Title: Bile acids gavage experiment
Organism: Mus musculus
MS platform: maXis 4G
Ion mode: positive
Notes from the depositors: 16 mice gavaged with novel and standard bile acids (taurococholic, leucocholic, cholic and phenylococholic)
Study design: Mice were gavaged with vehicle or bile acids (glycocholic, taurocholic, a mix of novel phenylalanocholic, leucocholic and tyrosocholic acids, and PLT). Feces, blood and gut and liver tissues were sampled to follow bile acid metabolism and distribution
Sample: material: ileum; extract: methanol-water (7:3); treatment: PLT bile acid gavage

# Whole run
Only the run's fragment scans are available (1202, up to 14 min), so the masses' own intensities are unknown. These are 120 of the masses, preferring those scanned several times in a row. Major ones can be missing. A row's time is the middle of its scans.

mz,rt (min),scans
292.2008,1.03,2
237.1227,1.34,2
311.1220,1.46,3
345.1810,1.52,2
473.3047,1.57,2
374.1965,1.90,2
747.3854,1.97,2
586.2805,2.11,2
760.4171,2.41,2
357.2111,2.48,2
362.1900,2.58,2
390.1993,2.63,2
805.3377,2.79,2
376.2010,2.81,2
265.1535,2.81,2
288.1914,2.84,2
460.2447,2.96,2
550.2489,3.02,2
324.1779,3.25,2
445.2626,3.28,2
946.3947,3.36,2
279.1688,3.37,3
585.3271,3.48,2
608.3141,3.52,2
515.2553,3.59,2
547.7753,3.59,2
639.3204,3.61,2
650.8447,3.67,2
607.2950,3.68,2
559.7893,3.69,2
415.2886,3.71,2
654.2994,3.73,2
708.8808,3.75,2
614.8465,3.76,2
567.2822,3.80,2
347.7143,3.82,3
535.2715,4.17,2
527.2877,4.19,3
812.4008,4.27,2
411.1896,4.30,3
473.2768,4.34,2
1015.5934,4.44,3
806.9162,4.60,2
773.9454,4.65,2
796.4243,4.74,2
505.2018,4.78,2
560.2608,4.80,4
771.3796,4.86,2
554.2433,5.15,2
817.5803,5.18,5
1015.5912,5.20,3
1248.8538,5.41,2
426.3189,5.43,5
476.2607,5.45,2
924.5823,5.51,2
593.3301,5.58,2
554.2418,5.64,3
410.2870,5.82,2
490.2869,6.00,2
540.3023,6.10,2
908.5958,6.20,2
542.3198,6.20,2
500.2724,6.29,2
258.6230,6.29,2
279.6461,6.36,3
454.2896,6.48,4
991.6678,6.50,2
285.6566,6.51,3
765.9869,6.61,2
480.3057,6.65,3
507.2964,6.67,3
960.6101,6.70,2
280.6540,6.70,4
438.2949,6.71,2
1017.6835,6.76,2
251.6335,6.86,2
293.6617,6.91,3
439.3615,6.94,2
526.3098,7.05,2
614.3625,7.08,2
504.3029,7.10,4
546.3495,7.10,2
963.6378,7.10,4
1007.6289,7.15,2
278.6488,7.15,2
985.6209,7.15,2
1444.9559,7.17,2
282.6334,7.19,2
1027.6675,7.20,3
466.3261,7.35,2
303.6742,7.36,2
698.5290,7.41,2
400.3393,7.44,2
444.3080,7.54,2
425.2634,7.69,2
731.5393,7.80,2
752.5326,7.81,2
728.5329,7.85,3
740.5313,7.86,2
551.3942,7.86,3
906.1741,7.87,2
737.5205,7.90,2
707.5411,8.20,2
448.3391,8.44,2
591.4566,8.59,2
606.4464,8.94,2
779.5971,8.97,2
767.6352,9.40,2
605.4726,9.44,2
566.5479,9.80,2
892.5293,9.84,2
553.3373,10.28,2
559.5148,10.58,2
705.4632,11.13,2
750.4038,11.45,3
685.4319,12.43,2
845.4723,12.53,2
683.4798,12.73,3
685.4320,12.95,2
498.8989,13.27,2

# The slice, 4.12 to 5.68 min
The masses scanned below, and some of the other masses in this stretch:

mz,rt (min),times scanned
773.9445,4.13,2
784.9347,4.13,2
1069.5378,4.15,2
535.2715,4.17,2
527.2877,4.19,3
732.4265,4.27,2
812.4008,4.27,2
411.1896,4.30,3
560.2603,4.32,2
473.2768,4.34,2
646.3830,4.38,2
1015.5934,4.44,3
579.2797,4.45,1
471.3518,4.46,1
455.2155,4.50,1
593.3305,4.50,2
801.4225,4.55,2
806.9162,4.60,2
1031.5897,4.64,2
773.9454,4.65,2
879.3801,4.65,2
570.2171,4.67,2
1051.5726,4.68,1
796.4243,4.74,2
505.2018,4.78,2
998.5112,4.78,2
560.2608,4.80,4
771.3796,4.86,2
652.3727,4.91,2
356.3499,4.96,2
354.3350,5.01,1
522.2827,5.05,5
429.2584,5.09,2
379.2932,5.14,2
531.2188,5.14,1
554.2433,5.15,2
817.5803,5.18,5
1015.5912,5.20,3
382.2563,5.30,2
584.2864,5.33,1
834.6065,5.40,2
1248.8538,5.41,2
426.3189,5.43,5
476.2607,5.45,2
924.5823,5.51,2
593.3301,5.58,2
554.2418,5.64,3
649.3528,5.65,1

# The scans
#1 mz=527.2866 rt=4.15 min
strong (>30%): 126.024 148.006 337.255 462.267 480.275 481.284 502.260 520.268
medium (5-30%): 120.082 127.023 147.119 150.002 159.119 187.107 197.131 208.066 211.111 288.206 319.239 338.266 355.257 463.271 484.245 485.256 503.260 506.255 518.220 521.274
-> Losses from the precursor: CH2O2 to 481.284. Fragments with one fitting formula: 120.082 C8H10N+.

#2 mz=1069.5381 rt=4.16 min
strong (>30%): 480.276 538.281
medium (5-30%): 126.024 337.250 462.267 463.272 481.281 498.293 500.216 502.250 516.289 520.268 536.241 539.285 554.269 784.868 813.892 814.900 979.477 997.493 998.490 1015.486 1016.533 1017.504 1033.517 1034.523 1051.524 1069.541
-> The ion is C52H90KN2O14S2+. This ion alone may not settle the call.
Annotated peaks:
m/z 1069.541 precursor
m/z 1017.504 C51H82KN2O12S2+
m/z 998.490 C52H81KNO11S2+
m/z 997.493 C48H82KN2O13S2+ loss of C4H8O
m/z 979.477 C49H80KO13S2+ loss of C3H10N2O

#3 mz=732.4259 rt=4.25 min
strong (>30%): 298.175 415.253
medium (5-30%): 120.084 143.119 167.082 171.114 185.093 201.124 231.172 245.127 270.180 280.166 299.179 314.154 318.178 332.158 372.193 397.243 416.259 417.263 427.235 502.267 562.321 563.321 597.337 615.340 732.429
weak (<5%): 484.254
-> C36H58N7O9+; most likely C36H57N7O9 as [M+H]+. No structure assigned.
Annotated peaks:
m/z 732.429 precursor
m/z 615.340 C32H47N4O8+
m/z 415.253 C14H35N6O8+
m/z 332.158 C12H22N5O6+
m/z 318.178 C12H24N5O5+
m/z 280.166 C14H22N3O3+
m/z 270.180 C8H24N5O5+
m/z 231.172 C11H23N2O3+
m/z 201.124 C9H17N2O3+
m/z 185.093 C8H13N2O3+
m/z 171.114 C8H15N2O2+
m/z 167.082 C8H11N2O2+
m/z 143.119 C7H15N2O+

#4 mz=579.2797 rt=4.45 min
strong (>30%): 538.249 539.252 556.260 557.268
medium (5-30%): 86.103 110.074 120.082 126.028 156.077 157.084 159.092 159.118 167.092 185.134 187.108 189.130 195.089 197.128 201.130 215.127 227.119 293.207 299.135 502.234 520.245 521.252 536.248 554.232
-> Fragments with one fitting formula: 159.118 C12H15+, 159.092 C10H11N2+, 156.077 C6H10N3O2+.

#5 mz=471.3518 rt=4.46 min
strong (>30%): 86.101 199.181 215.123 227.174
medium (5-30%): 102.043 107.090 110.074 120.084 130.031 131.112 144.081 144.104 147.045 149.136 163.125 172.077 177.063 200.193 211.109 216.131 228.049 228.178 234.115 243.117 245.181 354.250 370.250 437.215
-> Tentative composition C24H47N4O5+. Some main peaks are unassigned, so the spectrum may be mixed.

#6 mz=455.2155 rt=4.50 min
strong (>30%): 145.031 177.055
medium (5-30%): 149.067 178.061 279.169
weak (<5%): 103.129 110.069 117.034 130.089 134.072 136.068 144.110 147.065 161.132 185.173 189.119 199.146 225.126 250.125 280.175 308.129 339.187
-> C25H31N2O6+; most likely C25H30N2O6 as [M+H]+. No structure assigned. This scan alone may not settle the call.
Annotated peaks:
m/z 308.129 C19H18NO3+
m/z 177.055 C10H9O3+
m/z 117.034 C8H5O+

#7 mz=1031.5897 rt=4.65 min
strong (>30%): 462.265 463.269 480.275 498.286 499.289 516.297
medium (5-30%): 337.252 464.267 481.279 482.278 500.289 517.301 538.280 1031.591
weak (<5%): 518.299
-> The ion is C52H91N2O14S2+. Likely class: Steroids and steroid derivatives.
Annotated peaks:
m/z 1031.591 precursor
m/z 462.265 C29H36NO4+

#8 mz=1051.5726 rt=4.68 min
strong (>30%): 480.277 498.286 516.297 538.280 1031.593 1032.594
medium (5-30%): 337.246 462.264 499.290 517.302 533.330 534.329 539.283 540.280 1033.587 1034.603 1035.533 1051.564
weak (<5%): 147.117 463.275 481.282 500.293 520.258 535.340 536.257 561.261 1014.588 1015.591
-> Tentative composition C54H89N2O14P2+. This spectrum alone may not be enough to confirm it. Some main peaks are unassigned, so the spectrum may be mixed.

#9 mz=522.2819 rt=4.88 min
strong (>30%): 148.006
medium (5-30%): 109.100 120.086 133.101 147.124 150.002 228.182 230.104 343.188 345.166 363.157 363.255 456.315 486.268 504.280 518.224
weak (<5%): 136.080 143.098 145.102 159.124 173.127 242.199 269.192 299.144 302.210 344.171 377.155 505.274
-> The ion is C26H45NNaO6S+. Likely class: Steroids and steroid derivatives.
Annotated peaks:
m/z 504.280 C26H43NNaO5S+ loss of H2O
m/z 363.255 C22H35O4+
m/z 343.188 C19H28NaO4+
m/z 302.210 C17H29NNaO2+
m/z 299.144 C17H24NaOS+
m/z 230.104 C10H16NO5+
m/z 148.006 C4H6NO3S+
m/z 145.102 C11H13+
m/z 136.080 C5H14NOS+
m/z 133.101 C10H13+
Possible structures for C26H45NO6S [M+Na]+ (probability):
Taurodeoxycholic acid, CC(CCC(=O)NCCS(=O)(=O)O)C1CCC2C3CCC4CC(O)CCC4(C)C3CC(O)C12C, p=0.11
Taurochenodeoxycholic acid, CC(CCC(=O)NCCS(=O)(=O)O)C1CCC2C3C(O)CC4CC(O)CCC4(C)C3CCC12C, p=0.05
something else, p=0.84

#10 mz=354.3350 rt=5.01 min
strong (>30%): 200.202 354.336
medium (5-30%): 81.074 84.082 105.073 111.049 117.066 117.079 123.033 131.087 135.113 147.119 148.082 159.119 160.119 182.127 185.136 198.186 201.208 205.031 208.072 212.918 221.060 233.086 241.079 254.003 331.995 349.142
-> The ion is C22H44NO2+.
Annotated peaks:
m/z 354.336 precursor
m/z 200.202 C12H26NO+
m/z 198.186 C12H24NO+
m/z 84.082 C5H10N+

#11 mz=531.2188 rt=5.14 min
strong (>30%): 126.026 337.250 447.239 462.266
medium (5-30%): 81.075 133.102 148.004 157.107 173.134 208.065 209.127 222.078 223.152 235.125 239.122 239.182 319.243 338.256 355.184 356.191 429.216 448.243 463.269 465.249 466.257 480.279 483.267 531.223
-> Fragments with one fitting formula: 133.102 C10H13+.

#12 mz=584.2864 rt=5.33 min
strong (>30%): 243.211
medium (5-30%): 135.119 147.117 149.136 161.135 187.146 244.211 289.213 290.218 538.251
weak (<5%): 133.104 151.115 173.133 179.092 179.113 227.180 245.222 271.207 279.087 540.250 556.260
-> Tentative composition C29H46NO9S+.
Annotated peaks:
m/z 538.251 C27H40NO8S+ loss of C2H6O
m/z 243.211 C18H27+
m/z 147.117 C11H15+

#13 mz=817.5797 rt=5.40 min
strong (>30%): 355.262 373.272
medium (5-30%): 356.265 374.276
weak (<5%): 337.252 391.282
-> The ion is C48H81O10+. This scan alone may not settle the call.

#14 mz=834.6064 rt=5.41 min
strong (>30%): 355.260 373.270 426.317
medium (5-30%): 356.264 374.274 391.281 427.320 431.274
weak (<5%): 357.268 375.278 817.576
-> The ion is C48H84NO10+.

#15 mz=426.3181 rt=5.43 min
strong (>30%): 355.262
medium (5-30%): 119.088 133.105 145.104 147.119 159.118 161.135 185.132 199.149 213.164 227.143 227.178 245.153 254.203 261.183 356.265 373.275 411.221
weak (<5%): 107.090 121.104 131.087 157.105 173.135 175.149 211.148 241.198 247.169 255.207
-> The ion is C24H44NO5+. This scan alone may not settle the call.

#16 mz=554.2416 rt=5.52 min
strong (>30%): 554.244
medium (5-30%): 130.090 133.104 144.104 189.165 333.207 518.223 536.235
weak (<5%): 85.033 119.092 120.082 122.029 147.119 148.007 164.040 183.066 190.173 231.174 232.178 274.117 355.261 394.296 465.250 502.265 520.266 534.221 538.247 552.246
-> Losses from the precursor: H2O to 536.235. Fragments with one fitting formula: 120.082 C8H10N+.

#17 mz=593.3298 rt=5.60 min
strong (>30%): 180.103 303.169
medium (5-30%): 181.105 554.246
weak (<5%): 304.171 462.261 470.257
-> Tentatively Urobilinogen, CCC1=C(C)C(Cc2[nH]c(Cc3[nH]c(CC4NC(=O)C(C)=C4CC)c(C)c3CCC(=O)O)c(CCC(=O)O)c2C)NC1=O (C33H44N4O6, [M+H]+). Likely class: Tetrapyrroles and derivatives.
Annotated peaks:
m/z 180.103 C10H14NO2+
Possible structures for C33H44N4O6 [M+H]+ (probability):
Urobilinogen, CCC1=C(C)C(Cc2[nH]c(Cc3[nH]c(CC4NC(=O)C(C)=C4CC)c(C)c3CCC(=O)O)c(CCC(=O)O)c2C)NC1=O, p=0.61
CCC1=C(C)C(Cc2[nH]c(Cc3[nH]c(CC4NC(=O)C(CC)=C4C)c(C)c3CCC(=O)O)c(CCC(=O)O)c2C)NC1=O, p=0.06
something else, p=0.33

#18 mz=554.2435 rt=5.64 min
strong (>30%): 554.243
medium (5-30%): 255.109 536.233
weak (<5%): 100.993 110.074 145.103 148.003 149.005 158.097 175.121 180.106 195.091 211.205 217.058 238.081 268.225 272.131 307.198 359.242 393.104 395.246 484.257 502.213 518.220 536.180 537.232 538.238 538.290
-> Level 4: C26H30F2N9O3+.
Annotated peaks:
m/z 554.243 precursor
m/z 536.233 C26H28F2N9O2+ loss of H2O
m/z 518.220 C26H27FN8O3+•
m/z 484.257 C26H30N9O+ loss of F2O2
m/z 395.246 C21H29N7O+•
m/z 307.198 C18H25F2N2+
m/z 272.131 C14H15FN5+
m/z 180.106 C5H12F2N5+
m/z 145.103 C8H14FO+

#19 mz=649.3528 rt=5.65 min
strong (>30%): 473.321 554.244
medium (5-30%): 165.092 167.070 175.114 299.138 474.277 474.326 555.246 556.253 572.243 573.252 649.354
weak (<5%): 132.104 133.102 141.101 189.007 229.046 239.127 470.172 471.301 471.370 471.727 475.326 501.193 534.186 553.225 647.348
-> Tentative composition C33H54NaO11+. This scan alone may not settle the call. Some main peaks are unassigned, so the spectrum may be mixed.

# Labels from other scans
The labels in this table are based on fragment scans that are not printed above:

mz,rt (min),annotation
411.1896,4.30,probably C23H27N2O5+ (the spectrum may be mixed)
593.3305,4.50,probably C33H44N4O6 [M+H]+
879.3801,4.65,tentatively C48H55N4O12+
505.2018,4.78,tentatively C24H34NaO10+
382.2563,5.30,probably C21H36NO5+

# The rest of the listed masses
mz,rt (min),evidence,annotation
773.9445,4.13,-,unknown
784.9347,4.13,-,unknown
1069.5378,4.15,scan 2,probably C52H90KN2O14S2+
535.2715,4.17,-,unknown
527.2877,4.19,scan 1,unknown
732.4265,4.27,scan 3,probably C36H57N7O9 [M+H]+
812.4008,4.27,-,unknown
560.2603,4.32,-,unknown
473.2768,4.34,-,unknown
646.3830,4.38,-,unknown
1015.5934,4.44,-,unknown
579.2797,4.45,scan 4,unknown
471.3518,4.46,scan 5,tentatively C24H47N4O5+ (the spectrum may be mixed)
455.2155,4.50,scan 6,probably C25H30N2O6 [M+H]+
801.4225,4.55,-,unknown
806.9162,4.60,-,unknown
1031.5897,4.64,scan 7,C52H91N2O14S2+
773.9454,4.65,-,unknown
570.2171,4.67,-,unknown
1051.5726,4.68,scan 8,tentatively C54H89N2O14P2+ (the spectrum may be mixed)
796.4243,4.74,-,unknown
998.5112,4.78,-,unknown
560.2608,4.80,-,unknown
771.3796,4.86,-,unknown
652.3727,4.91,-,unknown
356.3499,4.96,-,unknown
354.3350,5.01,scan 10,C22H44NO2+
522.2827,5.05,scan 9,C26H45NNaO6S+
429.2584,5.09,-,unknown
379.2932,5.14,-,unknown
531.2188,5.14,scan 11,unknown
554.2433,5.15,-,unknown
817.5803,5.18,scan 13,probably C48H81O10+
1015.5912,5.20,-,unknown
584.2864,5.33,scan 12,tentatively C29H46NO9S+
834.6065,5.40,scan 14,probably C48H84NO10+
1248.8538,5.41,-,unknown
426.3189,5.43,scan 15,probably C24H44NO5+
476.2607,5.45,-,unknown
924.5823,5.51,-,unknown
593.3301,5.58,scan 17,"tentatively Urobilinogen, C33H44N4O6 [M+H]+"
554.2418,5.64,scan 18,C26H30F2N9O3+
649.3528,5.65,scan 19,tentatively C33H54NaO11+ (the spectrum may be mixed)